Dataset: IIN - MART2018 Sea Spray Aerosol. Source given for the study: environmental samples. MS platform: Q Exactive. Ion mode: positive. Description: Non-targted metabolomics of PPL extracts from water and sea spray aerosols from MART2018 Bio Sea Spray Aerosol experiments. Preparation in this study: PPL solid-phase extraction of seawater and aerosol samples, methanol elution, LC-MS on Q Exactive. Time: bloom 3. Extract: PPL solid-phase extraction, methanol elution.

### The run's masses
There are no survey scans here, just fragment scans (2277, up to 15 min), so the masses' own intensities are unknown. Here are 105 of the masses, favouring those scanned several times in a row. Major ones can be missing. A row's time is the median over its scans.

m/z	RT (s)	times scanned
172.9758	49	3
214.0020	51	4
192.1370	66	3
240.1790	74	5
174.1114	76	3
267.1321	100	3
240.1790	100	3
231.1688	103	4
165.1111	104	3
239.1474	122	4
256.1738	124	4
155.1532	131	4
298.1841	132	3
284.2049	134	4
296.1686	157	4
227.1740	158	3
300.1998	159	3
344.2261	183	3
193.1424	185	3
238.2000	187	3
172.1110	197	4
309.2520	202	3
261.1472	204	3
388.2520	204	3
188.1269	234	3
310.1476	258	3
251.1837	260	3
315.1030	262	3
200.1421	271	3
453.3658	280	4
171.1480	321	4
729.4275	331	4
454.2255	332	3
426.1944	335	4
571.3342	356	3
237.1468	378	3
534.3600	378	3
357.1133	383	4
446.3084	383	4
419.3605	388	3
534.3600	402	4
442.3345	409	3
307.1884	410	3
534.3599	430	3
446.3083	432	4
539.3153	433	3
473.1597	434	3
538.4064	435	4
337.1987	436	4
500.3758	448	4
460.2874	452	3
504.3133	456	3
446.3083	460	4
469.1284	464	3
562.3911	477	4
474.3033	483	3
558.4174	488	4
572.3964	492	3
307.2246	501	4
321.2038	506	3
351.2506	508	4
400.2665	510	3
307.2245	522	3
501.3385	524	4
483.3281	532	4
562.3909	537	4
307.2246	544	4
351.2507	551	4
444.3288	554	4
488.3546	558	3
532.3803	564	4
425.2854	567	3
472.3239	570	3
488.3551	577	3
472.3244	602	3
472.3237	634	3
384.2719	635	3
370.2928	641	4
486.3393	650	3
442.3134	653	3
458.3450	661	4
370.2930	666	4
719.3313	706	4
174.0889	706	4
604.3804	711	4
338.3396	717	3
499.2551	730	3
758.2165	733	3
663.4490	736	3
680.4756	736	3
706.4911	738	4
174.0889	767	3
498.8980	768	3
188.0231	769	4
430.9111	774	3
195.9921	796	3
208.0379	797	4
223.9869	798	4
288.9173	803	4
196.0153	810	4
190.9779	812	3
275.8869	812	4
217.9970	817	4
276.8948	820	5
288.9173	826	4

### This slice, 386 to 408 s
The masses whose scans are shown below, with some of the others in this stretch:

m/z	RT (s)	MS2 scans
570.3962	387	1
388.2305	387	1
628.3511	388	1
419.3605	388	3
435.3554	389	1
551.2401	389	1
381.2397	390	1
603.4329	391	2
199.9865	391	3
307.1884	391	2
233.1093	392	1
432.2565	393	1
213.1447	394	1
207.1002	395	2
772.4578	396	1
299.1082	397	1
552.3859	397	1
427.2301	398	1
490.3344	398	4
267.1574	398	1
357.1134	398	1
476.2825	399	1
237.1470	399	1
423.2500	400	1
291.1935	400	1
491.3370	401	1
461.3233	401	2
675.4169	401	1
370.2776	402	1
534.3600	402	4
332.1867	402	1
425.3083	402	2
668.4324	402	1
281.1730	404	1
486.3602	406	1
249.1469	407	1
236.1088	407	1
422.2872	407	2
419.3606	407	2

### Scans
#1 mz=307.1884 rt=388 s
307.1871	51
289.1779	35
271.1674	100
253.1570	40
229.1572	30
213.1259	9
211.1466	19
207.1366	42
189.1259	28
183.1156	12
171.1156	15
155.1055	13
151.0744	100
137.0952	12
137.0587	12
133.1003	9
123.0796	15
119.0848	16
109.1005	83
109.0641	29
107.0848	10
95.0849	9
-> Composition C18H27O4+; not identified further. Confidence 0.99.
Fragment ions: 307.1871 C18H27O4+ precursor; 289.1779 C18H25O3+ (loss of H2O); 271.1674 C18H23O2+ (loss of 2 H2O); 253.1570 C18H21O+ (loss of 3 H2O); 229.1572 C16H21O+ (loss of C2H6O3); 213.1259 C15H17O+; 211.1466 C16H19+; 207.1366 C13H19O2+; 189.1259 C13H17O+; 171.1156 C13H15+; 155.1055 C9H15O2+; 151.0744 C9H11O2+; 137.0952 C9H13O+; 137.0587 C8H9O2+; 133.1003 C10H13+; 123.0796 C8H11O+; 119.0848 C9H11+; 109.1005 C8H13+; 109.0641 C7H9O+; 107.0848 C8H11+; 95.0849 C7H11+

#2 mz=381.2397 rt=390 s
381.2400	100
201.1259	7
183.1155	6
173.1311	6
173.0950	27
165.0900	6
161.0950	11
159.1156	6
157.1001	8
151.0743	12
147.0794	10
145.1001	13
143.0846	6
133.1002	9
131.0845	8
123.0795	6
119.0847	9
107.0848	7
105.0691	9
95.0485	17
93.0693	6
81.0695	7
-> Composition C25H33O3+; not identified further. Confidence 0.96.
Fragment ions: 381.2400 C25H33O3+ precursor; 201.1259 C14H17O+; 183.1155 C14H15+; 173.1311 C13H17+; 173.0950 C12H13O+; 165.0900 C10H13O2+; 161.0950 C11H13O+; 159.1156 C12H15+; 157.1001 C12H13+; 151.0743 C9H11O2+; 147.0794 C10H11O+; 145.1001 C11H13+; 143.0846 C11H11+; 133.1002 C10H13+; 131.0845 C10H11+; 123.0795 C8H11O+; 119.0847 C9H11+; 107.0848 C8H11+; 105.0691 C8H9+; 95.0485 C6H7O+; 93.0693 C7H9+; 81.0695 C6H9+

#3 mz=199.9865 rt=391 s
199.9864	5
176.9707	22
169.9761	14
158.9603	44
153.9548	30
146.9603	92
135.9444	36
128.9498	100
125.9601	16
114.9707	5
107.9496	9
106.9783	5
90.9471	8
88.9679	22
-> Reads as inorganic or metal-containing ion. Confidence 0.80.

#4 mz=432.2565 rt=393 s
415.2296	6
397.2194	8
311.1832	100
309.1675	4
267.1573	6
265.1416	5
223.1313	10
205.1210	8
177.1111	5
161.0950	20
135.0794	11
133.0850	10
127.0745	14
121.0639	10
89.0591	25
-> C21H38NO8+; most likely C21H34O8 as [M+NH4]+. No structure assigned. Confidence 0.97.
Fragment ions: 415.2296 C21H35O8+ (loss of NH3); 397.2194 C21H33O7+ (loss of H2O + NH3); 311.1832 C17H27O5+; 267.1573 C15H23O4+; 223.1313 C13H19O3+; 205.1210 C13H17O2+; 177.1111 C8H17O4+; 161.0950 C11H13O+; 135.0794 C9H11O+; 133.0850 C6H13O3+; 127.0745 C7H11O2+; 121.0639 C8H9O+; 89.0591 C4H9O2+

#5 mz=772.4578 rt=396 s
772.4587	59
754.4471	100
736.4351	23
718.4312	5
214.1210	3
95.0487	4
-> C43H66NO11+; most likely C43H65NO11 as [M+H]+. No structure assigned. Confidence 0.94.
Fragment ions: 772.4587 C43H66NO11+ precursor; 754.4471 C43H64NO10+ (loss of H2O); 736.4351 C43H62NO9+ (loss of 2 H2O); 95.0487 C6H7O+
Ranked candidates for C43H65NO11 [M+H]+: C=C1CCCC2=NCC(C)C(C)CC23CCC(C(O)CCC(=O)O)=CC3C2OC3(CC4CCCC5(CCC6(OC(C1)CC(O)C6O)O5)O4)CC(C)C(O)C2O3 (in silico): 12%; none of these: 88%

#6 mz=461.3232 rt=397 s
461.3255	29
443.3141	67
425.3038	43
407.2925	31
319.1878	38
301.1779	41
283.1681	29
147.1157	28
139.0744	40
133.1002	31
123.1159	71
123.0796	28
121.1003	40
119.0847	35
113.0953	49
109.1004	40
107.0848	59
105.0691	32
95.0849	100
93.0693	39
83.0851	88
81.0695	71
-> Composition C28H45O5+; not identified further. Confidence 1.00.
Fragment ions: 461.3255 C28H45O5+ precursor; 443.3141 C28H43O4+ (loss of H2O); 407.2925 C28H39O2+ (loss of 3 H2O); 319.1878 C19H27O4+; 301.1779 C19H25O3+; 147.1157 C11H15+; 139.0744 C8H11O2+; 133.1002 C10H13+; 123.1159 C9H15+; 123.0796 C8H11O+; 121.1003 C9H13+; 119.0847 C9H11+; 113.0953 C7H13O+; 109.1004 C8H13+; 107.0848 C8H11+; 105.0691 C8H9+; 95.0849 C7H11+; 93.0693 C7H9+; 83.0851 C6H11+; 81.0695 C6H9+

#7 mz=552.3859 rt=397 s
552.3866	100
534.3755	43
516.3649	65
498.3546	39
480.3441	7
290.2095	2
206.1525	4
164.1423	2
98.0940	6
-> Composition C31H54NO7+; not identified further. Confidence 0.99.
Fragment ions: 552.3866 C31H54NO7+ precursor; 534.3755 C31H52NO6+ (loss of H2O); 516.3649 C31H50NO5+ (loss of 2 H2O); 498.3546 C31H48NO4+ (loss of 3 H2O); 480.3441 C31H46NO3+; 206.1525 C13H20NO+

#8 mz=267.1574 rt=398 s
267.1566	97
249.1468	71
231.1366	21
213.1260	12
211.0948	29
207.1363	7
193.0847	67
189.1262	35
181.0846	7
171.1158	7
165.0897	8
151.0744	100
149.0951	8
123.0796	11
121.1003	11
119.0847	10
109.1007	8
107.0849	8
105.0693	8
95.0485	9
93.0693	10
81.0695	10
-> C15H23O4+; most likely C15H22O4 as [M+H]+. No structure assigned. Confidence 0.79.
Fragment ions: 267.1566 C15H23O4+ precursor; 249.1468 C15H21O3+ (loss of H2O); 231.1366 C15H19O2+ (loss of 2 H2O); 213.1260 C15H17O+ (loss of 3 H2O); 211.0948 C11H15O4+ (loss of C4H8); 207.1363 C13H19O2+ (loss of C2H4O2); 193.0847 C11H13O3+ (loss of C4H10O); 189.1262 C13H17O+ (loss of C2H6O3); 181.0846 C10H13O3+ (loss of C5H10O); 171.1158 C13H15+; 165.0897 C10H13O2+; 151.0744 C9H11O2+; 149.0951 C10H13O+; 123.0796 C8H11O+; 121.1003 C9H13+; 119.0847 C9H11+; 109.1007 C8H13+; 107.0849 C8H11+; 105.0693 C8H9+; 95.0485 C6H7O+; 93.0693 C7H9+; 81.0695 C6H9+

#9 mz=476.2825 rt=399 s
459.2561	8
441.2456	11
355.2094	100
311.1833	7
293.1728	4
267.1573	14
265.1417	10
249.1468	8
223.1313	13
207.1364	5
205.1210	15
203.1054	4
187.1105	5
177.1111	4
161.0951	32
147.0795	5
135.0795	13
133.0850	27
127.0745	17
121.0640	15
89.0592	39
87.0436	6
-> C23H42NO9+; most likely C23H38O9 as [M+NH4]+. No structure assigned. Confidence 0.72.
Fragment ions: 459.2561 C23H39O9+ (loss of NH3); 441.2456 C23H37O8+ (loss of H2O + NH3); 355.2094 C19H31O6+; 311.1833 C17H27O5+; 267.1573 C15H23O4+; 249.1468 C15H21O3+; 223.1313 C13H19O3+; 207.1364 C13H19O2+; 205.1210 C13H17O2+; 187.1105 C13H15O+; 161.0951 C11H13O+; 147.0795 C10H11O+; 135.0795 C9H11O+; 133.0850 C6H13O3+; 127.0745 C7H11O2+; 121.0640 C8H9O+; 89.0592 C4H9O2+; 87.0436 C4H7O2+

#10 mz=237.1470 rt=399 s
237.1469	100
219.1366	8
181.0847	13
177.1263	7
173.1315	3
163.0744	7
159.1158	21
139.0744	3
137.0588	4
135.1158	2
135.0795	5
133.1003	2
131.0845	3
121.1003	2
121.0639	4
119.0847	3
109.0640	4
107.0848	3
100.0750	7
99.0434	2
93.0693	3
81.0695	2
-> C14H21O3+; most likely C14H20O3 as [M+H]+. No structure assigned. Confidence 0.90.
Fragment ions: 237.1469 C14H21O3+ precursor; 219.1366 C14H19O2+ (loss of H2O); 181.0847 C10H13O3+ (loss of C4H8); 177.1263 C12H17O+ (loss of C2H4O2); 173.1315 C13H17+ (loss of CH2O2 + H2O); 163.0744 C10H11O2+ (loss of C4H10O); 159.1158 C12H15+ (loss of C2H6O3); 139.0744 C8H11O2+ (loss of C6H10O); 137.0588 C8H9O2+; 135.1158 C10H15+; 135.0795 C9H11O+; 133.1003 C10H13+; 131.0845 C10H11+; 121.1003 C9H13+; 121.0639 C8H9O+; 119.0847 C9H11+; 109.0640 C7H9O+; 107.0848 C8H11+; 99.0434 C5H7O2+; 93.0693 C7H9+; 81.0695 C6H9+

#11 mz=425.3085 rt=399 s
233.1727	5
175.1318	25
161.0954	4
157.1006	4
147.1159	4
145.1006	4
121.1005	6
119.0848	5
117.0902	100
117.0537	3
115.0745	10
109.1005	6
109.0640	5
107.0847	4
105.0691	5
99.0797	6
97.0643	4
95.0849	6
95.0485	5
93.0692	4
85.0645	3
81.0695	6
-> [M+H]+ of C21H44O8; probably PPG (7), CC(O)COC(C)COC(C)COC(C)COC(C)COC(C)COC(C)CO or a near isomer. Confidence 0.74.
Fragment ions: 233.1727 C12H25O4+; 175.1318 C9H19O3+; 145.1006 C11H13+; 121.1005 C9H13+; 119.0848 C9H11+; 117.0902 C6H13O2+; 115.0745 C6H11O2+; 109.1005 C8H13+; 109.0640 C7H9O+; 107.0847 C8H11+; 105.0691 C8H9+; 99.0797 C6H11O+; 95.0849 C7H11+; 95.0485 C6H7O+; 81.0695 C6H9+
Ranked candidates for C21H44O8 [M+H]+: PPG (7), CC(O)COC(C)COC(C)COC(C)COC(C)COC(C)COC(C)CO: 33%; OCCCOCCCOCCCOCCCOCCCOCCCOCCCO: 5%; CC(O)COCC(C)OCC(C)OCC(C)OCC(C)OCC(C)OCC(C)O: 4%; none of these: 58%

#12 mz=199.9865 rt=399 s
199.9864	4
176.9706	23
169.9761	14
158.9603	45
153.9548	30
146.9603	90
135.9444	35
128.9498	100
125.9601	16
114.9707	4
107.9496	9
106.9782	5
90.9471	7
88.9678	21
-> Reads as inorganic or metal-containing ion. Confidence 0.80.

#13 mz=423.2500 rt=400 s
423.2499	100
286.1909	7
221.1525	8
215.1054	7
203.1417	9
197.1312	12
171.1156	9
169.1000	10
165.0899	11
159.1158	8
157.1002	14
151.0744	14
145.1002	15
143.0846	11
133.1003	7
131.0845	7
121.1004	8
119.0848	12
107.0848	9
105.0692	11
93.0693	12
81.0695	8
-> Composition C27H35O4+; not identified further. Confidence 0.97.
Fragment ions: 423.2499 C27H35O4+ precursor; 286.1909 C19H26O2+•; 221.1525 C14H21O2+; 215.1054 C14H15O2+; 203.1417 C14H19O+; 197.1312 C15H17+; 171.1156 C13H15+; 169.1000 C13H13+; 165.0899 C10H13O2+; 159.1158 C12H15+; 157.1002 C12H13+; 151.0744 C9H11O2+; 145.1002 C11H13+; 143.0846 C11H11+; 133.1003 C10H13+; 131.0845 C10H11+; 121.1004 C9H13+; 119.0848 C9H11+; 107.0848 C8H11+; 105.0692 C8H9+; 93.0693 C7H9+; 81.0695 C6H9+

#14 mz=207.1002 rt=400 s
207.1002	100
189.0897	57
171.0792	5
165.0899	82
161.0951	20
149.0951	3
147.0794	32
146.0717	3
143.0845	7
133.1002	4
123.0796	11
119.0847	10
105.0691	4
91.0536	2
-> C12H15O3+; most likely C12H14O3 as [M+H]+. No structure assigned. Confidence 0.98.
Fragment ions: 207.1002 C12H15O3+ precursor; 189.0897 C12H13O2+ (loss of H2O); 171.0792 C12H11O+ (loss of 2 H2O); 165.0899 C10H13O2+ (loss of C2H2O); 161.0951 C11H13O+ (loss of CH2O2); 147.0794 C10H11O+ (loss of C2H4O2); 143.0845 C11H11+ (loss of CH2O2 + H2O); 133.1002 C10H13+ (loss of C2H2O3); 123.0796 C8H11O+ (loss of C4H4O2); 119.0847 C9H11+ (loss of C3H4O3); 105.0691 C8H9+

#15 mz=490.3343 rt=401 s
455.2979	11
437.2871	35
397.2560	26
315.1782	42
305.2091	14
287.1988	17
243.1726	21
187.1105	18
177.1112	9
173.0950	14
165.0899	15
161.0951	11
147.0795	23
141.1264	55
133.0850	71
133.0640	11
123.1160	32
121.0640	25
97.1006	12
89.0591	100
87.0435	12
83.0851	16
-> C25H48NO8+; most likely C25H44O8 as [M+NH4]+. No structure assigned. Confidence 1.00.
Fragment ions: 455.2979 C25H43O7+ (loss of H2O + NH3); 437.2871 C25H41O6+ (loss of 2 H2O + NH3); 397.2560 C22H37O6+; 315.1782 C16H27O6+; 243.1726 C17H23O+; 187.1105 C13H15O+; 177.1112 C8H17O4+; 173.0950 C12H13O+; 165.0899 C10H13O2+; 161.0951 C11H13O+; 147.0795 C10H11O+; 141.1264 C9H17O+; 133.0850 C6H13O3+; 133.0640 C9H9O+; 123.1160 C9H15+; 121.0640 C8H9O+; 97.1006 C7H13+; 89.0591 C4H9O2+; 87.0435 C4H7O2+; 83.0851 C6H11+

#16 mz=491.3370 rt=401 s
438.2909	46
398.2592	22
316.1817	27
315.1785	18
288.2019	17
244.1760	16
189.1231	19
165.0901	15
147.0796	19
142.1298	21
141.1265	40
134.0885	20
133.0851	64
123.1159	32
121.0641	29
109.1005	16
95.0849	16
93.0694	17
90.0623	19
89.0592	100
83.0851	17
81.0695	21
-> C25H48NO8+; most likely C25H44O8 as [M+NH4]+. No structure assigned. What was isolated is the M+1 isotope of that ion. Confidence 0.93.

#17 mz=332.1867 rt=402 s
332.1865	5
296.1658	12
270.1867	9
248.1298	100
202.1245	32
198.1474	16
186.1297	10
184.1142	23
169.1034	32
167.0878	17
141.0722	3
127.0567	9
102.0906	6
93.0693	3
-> C16H30NO4S+; most likely C16H29NO4S as [M+H]+. No structure assigned. Confidence 0.91.
Fragment ions: 332.1865 C16H30NO4S+ precursor; 296.1658 C16H26NO2S+ (loss of 2 H2O); 270.1867 C15H28NOS+ (loss of CH2O3); 248.1298 C11H22NO3S+ (loss of C5H8O); 202.1245 C10H20NOS+; 198.1474 C11H20NO2+; 186.1297 C10H20NS+; 184.1142 C10H18NS+; 169.1034 C10H17S+; 167.0878 C10H15S+; 127.0567 C7H11S+; 102.0906 C5H12NO+

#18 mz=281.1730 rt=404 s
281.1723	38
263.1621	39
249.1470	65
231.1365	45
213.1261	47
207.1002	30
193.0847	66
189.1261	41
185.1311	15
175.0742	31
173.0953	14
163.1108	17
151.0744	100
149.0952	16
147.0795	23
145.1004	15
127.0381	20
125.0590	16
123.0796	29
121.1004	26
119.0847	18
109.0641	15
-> C16H25O4+; most likely C16H24O4 as [M+H]+. No structure assigned. Confidence 0.88.
Fragment ions: 281.1723 C16H25O4+ precursor; 263.1621 C16H23O3+ (loss of H2O); 249.1470 C15H21O3+ (loss of CH4O); 231.1365 C15H19O2+; 213.1261 C15H17O+; 207.1002 C12H15O3+ (loss of C4H10O); 193.0847 C11H13O3+ (loss of C5H12O); 189.1261 C13H17O+ (loss of C3H8O3); 185.1311 C14H17+; 163.1108 C11H15O+; 151.0744 C9H11O2+; 149.0952 C10H13O+; 147.0795 C10H11O+; 145.1004 C11H13+; 127.0381 C6H7O3+; 125.0590 C7H9O2+; 123.0796 C8H11O+; 121.1004 C9H13+; 119.0847 C9H11+; 109.0641 C7H9O+

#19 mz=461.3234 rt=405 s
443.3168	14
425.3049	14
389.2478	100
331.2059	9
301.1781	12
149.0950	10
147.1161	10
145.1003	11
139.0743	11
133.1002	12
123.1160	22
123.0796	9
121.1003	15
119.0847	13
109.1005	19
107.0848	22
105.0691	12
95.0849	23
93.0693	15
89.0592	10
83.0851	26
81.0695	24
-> C28H45O5+; most likely C28H44O5 as [M+H]+. No structure assigned. Confidence 0.72.
Fragment ions: 301.1781 C19H25O3+; 149.0950 C10H13O+; 147.1161 C11H15+; 145.1003 C11H13+; 139.0743 C8H11O2+; 133.1002 C10H13+; 123.1160 C9H15+; 123.0796 C8H11O+; 121.1003 C9H13+; 119.0847 C9H11+; 109.1005 C8H13+; 107.0848 C8H11+; 105.0691 C8H9+; 95.0849 C7H11+; 93.0693 C7H9+; 83.0851 C6H11+; 81.0695 C6H9+

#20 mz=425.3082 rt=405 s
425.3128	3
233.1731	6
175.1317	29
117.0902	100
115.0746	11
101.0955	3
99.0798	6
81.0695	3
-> [M+H]+ of C21H44O8; best candidate, uncertain: PPG (7), CC(O)COC(C)COC(C)COC(C)COC(C)COC(C)COC(C)CO. Confidence 0.67.
Fragment ions: 425.3128 C21H45O8+ precursor; 233.1731 C12H25O4+; 175.1317 C9H19O3+; 117.0902 C6H13O2+; 115.0746 C6H11O2+; 99.0798 C6H11O+
Ranked candidates for C21H44O8 [M+H]+: PPG (7), CC(O)COC(C)COC(C)COC(C)COC(C)COC(C)COC(C)CO: 67%; CC(O)COCC(C)OCC(C)OCC(C)OCC(C)OCC(C)OCC(C)O: 7%; OCCCOCCCOCCCOCCCOCCCOCCCOCCCO: 6%; none of these: 20%

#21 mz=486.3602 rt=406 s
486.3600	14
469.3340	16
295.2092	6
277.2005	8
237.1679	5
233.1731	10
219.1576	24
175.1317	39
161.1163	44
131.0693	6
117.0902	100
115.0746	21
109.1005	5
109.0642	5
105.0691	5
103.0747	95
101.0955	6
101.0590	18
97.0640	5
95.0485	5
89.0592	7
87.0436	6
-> C23H52NO9+; most likely C23H48O9 as [M+NH4]+. No structure assigned. Confidence 0.97.
Fragment ions: 486.3600 C23H52NO9+ precursor; 469.3340 C23H49O9+ (loss of NH3); 295.2092 C14H31O6+; 237.1679 C11H25O5+; 233.1731 C12H25O4+; 219.1576 C11H23O4+; 175.1317 C9H19O3+; 161.1163 C8H17O3+; 131.0693 C6H11O3+; 117.0902 C6H13O2+; 115.0746 C6H11O2+; 109.1005 C8H13+; 109.0642 C7H9O+; 105.0691 C8H9+; 103.0747 C5H11O2+; 101.0955 C6H13O+; 101.0590 C5H9O2+; 97.0640 C6H9O+; 95.0485 C6H7O+; 89.0592 C4H9O2+; 87.0436 C4H7O2+

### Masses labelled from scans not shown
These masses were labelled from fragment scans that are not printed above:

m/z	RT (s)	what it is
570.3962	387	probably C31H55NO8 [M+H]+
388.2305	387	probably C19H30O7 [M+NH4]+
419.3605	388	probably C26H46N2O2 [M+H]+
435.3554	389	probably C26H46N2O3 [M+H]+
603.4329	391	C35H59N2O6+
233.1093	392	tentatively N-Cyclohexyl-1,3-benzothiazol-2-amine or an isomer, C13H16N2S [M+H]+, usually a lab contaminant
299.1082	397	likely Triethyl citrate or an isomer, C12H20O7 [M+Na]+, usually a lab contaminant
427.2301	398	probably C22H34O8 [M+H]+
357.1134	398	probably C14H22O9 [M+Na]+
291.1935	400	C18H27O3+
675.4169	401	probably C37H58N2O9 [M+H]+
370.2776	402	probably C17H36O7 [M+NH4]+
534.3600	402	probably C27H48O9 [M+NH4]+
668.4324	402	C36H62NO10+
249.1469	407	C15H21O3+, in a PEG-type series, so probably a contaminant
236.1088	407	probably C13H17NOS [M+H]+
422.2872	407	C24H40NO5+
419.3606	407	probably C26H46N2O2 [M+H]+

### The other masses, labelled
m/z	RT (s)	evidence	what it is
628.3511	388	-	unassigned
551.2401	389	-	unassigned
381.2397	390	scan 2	C25H33O3+
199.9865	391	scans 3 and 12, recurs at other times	probably an inorganic or metal-containing ion (perhaps background, or a peak's tail)
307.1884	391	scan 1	C18H27O4+
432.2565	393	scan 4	probably C21H34O8 [M+NH4]+
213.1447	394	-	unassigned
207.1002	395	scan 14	probably C12H14O3 [M+H]+
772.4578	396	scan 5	probably C43H65NO11 [M+H]+
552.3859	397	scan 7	C31H54NO7+
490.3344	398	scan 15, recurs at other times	probably C25H44O8 [M+NH4]+ (perhaps background, or a peak's tail)
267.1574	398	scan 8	probably C15H22O4 [M+H]+
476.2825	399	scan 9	probably C23H38O9 [M+NH4]+
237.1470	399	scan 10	probably C14H20O3 [M+H]+
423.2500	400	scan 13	C27H35O4+
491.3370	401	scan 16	perhaps an isotope peak of C25H48NO8+
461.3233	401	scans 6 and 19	probably C28H44O5 [M+H]+
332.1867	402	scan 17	probably C16H29NO4S [M+H]+
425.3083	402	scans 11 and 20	likely PPG (7) or an isomer, C21H44O8 [M+H]+, usually a lab contaminant
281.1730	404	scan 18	probably C16H24O4 [M+H]+
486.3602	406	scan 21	probably C23H48O9 [M+NH4]+